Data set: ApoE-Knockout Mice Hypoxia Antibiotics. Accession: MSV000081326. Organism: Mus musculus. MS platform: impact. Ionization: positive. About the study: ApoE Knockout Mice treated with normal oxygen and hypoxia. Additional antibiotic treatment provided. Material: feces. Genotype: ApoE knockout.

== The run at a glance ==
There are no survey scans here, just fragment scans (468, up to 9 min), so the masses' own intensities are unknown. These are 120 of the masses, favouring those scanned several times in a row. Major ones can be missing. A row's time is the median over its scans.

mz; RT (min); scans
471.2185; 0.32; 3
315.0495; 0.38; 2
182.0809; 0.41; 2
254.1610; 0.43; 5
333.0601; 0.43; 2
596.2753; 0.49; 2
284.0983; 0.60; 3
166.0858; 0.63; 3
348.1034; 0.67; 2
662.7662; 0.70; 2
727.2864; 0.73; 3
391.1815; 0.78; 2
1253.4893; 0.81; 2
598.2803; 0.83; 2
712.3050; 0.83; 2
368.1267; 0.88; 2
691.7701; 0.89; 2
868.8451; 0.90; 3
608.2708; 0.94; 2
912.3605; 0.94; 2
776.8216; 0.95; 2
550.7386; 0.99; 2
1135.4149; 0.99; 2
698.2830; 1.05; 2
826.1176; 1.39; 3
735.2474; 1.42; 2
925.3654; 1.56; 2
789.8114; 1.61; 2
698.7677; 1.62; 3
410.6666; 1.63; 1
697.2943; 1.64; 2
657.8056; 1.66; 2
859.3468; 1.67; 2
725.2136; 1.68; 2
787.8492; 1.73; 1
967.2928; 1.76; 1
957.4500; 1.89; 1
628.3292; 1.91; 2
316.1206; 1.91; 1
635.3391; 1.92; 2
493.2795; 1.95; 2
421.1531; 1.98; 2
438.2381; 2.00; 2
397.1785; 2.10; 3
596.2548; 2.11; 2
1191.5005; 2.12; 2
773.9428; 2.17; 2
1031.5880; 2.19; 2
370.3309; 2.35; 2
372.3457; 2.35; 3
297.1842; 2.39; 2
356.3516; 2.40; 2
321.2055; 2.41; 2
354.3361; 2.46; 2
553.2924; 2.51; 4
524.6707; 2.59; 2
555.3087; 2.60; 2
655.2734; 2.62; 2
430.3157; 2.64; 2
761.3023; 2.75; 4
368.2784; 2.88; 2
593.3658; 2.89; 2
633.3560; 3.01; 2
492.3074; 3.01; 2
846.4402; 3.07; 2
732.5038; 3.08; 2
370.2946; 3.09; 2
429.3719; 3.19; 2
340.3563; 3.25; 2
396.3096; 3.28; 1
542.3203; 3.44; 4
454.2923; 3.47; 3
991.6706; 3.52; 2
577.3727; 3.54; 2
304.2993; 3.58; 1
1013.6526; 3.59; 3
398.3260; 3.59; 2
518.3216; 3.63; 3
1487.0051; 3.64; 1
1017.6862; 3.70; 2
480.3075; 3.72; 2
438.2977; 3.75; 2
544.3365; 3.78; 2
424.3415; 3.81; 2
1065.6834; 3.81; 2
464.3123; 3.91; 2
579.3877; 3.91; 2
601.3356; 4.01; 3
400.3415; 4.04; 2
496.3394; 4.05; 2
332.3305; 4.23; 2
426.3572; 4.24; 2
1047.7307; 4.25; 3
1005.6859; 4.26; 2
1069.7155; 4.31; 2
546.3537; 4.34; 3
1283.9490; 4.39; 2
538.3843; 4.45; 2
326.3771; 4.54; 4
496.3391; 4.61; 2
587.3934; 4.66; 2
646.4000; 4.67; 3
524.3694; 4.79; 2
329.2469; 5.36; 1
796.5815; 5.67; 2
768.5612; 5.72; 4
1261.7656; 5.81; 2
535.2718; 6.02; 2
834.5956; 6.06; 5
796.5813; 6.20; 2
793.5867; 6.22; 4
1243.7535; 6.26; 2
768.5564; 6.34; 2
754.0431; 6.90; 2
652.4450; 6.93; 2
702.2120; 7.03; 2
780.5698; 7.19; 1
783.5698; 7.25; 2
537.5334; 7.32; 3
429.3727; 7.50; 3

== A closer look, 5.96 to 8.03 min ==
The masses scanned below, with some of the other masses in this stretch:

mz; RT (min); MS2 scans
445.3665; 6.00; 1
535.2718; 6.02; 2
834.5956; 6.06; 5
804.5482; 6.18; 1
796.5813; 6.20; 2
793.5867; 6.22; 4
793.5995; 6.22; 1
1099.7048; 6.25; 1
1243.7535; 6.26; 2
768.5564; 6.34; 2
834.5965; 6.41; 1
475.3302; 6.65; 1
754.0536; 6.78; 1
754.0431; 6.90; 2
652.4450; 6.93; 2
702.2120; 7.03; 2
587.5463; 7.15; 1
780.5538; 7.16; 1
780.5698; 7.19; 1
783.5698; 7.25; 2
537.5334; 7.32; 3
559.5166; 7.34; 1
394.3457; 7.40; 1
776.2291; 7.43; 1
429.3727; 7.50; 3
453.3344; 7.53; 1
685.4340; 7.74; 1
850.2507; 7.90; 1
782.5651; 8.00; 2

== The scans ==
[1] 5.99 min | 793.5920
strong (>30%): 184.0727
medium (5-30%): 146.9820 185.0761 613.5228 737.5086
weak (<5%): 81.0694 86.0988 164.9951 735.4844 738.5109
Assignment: Likely the lipid PC 38:4 (C46H84NO8P, [M+H-H2O]+). What was isolated is the M+1 isotope of that ion.

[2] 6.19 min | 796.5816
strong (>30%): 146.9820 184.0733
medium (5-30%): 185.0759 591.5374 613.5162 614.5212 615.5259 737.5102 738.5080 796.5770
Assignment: Best ion formula, uncertain: C45H83NO8P+.
Assigned peaks: 796.5770 C45H83NO8P+ (precursor); 738.5080 C41H73NO8P+ (loss of C4H10); 737.5102 C42H74O8P+ (loss of C3H9N); 613.5162 C40H69O4+; 591.5374 C41H69NO+•; 184.0733 C5H15NO4P+

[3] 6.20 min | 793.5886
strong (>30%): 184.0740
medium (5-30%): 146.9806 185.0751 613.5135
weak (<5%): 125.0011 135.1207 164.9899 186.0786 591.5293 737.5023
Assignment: Likely the lipid PC 38:4 (C46H84NO8P, [M+H-H2O]+). What was isolated is the M+1 isotope of that ion.

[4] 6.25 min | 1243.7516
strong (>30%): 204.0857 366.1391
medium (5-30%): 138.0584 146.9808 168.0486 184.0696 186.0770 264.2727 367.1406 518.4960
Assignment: Best ion formula, uncertain: C60H111N2O24+.
Candidates for C60H110N2O24 [M+H]+, with the chance of each: Gb4Cer t18:0/16:1, CCCCCCCCCC=CCCCCC(=O)NC(COC1OC(CO)C(OC2OC(CO)C(OC3OC(CO)C(O)C(OC4OC(CO)C(O)C(O)C4NC(C)=O)C3O)C(O)C2O)C(O)C1O)C(O)C(O)CCCCCCCCCCCCCC: 0.28; GA1 t18:0/16:1, CCCCCCC=CCCCCCCCC(=O)NC(COC1OC(CO)C(OC2OC(CO)C(OC3OC(CO)C(O)C(OC4OC(CO)C(O)C(O)C4O)C3NC(C)=O)C(O)C2O)C(O)C1O)C(O)C(O)CCCCCCCCCCCCCC: 0.27; iGb4Cer t18:0/16:1, CCCCCCCCCC=CCCCCC(=O)NC(COC1OC(CO)C(OC2OC(CO)C(O)C(OC3OC(CO)C(O)C(OC4OC(CO)C(O)C(O)C4NC(C)=O)C3O)C2O)C(O)C1O)C(O)C(O)CCCCCCCCCCCCCC: 0.08; not listed: 0.37
Assigned peaks: 366.1391 C14H24NO10+; 204.0857 C8H14NO5+; 186.0770 C11H10N2O+•; 168.0486 C4H10NO6+

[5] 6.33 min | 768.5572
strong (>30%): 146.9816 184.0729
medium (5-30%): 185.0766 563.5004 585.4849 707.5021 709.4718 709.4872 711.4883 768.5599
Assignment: Best ion formula, uncertain: C43H79NO8P+.
Assigned peaks: 768.5599 C43H79NO8P+ (precursor); 707.5021 C41H72O7P+ (loss of C2H7NO); 585.4849 C38H65O4+; 563.5004 C36H67O4+; 184.0729 C5H15NO4P+

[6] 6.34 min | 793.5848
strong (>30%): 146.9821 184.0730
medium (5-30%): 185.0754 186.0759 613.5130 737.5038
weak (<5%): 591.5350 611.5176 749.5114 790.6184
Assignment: Likely the lipid SM 40:6;O3 (C45H81N2O7P, [M+H]+).
Assigned peaks: 184.0730 C5H15NO4P+

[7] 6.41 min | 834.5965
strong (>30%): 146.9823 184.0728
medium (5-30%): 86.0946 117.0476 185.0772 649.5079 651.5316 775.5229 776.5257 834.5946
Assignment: Likely the lipid PC 40:6 (C48H84NO8P, [M+H]+).
Assigned peaks: 834.5946 C48H85NO8P+ (precursor); 775.5229 C45H76O8P+ (loss of C3H9N); 649.5079 C42H67NO4+•; 184.0728 C5H15NO4P+

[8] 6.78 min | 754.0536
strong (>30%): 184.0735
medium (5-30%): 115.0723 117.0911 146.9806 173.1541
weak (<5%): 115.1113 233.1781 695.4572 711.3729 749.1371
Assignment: Low-mass fragments fit 173.1541 C10H21O2+, 117.0911 C6H13O2+.

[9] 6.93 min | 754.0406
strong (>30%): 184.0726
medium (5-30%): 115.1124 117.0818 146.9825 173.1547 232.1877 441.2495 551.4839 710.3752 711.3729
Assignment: Low-mass fragments fit 115.1124 C7H15O+.

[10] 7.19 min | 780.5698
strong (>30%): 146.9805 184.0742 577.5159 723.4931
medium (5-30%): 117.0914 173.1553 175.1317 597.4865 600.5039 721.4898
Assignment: Mass differences fit C6H12O6 to 600.5039. Low-mass fragments fit 117.0914 C6H13O2+.

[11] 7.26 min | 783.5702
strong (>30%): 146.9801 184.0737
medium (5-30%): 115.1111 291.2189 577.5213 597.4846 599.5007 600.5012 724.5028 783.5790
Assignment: Composition C42H82NNaO8P+; not identified further. What was isolated is the M+1 isotope of that ion.

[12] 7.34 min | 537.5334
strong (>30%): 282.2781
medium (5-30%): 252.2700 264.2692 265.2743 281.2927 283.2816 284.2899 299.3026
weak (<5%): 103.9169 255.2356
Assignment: Tentatively N-[2-(hexadecanoylamino)ethyl]hexadecanamide, CCCCCCCCCCCCCCCC(=O)NCCNC(=O)CCCCCCCCCCCCCCC or a related isomer (C34H68N2O2, [M+H]+). This scan alone may not settle the call.
Assigned peaks: 282.2781 C18H36NO+; 281.2927 C18H37N2+; 264.2692 C18H34N+

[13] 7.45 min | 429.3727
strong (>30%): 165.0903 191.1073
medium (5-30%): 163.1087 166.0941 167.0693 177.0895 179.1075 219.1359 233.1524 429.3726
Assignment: Best ion formula, uncertain: C29H49O2+.
Assigned peaks: 429.3726 C29H49O2+ (precursor); 233.1524 C15H21O2+; 219.1359 C14H19O2+; 191.1073 C12H15O2+; 177.0895 C11H13O2+; 165.0903 C10H13O2+

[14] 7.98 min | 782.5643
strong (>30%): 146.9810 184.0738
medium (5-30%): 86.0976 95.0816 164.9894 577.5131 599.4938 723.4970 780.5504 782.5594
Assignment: Best ion formula, uncertain: C42H82NNaO8P+.
Assigned peaks: 782.5594 C42H82NNaO8P+ (precursor); 577.5131 C35H70NaO4+; 146.9810 C2H5NaO4P+

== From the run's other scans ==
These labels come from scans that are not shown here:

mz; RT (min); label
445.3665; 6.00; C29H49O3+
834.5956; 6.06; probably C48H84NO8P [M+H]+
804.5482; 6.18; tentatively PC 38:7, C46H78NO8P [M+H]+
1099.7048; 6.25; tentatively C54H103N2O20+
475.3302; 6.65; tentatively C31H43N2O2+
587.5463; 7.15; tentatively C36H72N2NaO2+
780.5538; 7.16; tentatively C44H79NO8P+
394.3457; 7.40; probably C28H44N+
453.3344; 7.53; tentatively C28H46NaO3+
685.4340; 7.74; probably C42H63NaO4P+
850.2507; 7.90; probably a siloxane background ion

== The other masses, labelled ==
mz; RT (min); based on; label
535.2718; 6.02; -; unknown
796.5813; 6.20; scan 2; tentatively C45H83NO8P+
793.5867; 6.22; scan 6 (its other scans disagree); likely SM 40:6;O3, C45H81N2O7P [M+H]+
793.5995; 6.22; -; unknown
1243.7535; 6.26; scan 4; tentatively C60H111N2O24+
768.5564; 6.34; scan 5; tentatively C43H79NO8P+
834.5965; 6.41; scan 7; likely PC 40:6, C48H84NO8P [M+H]+
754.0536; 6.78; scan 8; unknown
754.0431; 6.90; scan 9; unknown
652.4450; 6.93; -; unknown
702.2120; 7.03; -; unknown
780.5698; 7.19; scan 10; unknown
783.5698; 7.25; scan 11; perhaps an isotope peak of C42H82NNaO8P+
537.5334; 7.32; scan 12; tentatively N-[2-(hexadecanoylamino)ethyl]hexadecanamide or an isomer, C34H68N2O2 [M+H]+, usually a lab contaminant
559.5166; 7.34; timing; probably [M+Na]+ of the molecule that gives 537.5334 (tentatively N-[2-(hexadecanoylamino)ethyl]hexadecanamide or an isomer), usually a lab contaminant
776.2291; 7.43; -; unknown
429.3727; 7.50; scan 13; tentatively C29H49O2+
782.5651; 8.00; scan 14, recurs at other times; tentatively C42H82NNaO8P+ (perhaps background, or a peak's tail)

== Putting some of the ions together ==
- At 7.32 min, 2 masses probably come from one molecule, tentatively N-[2-(hexadecanoylamino)ethyl]hexadecanamide or an isomer (C34H68N2O2), usually a lab contaminant: 537.5334 [M+H]+ and 559.5166 [M+Na]+.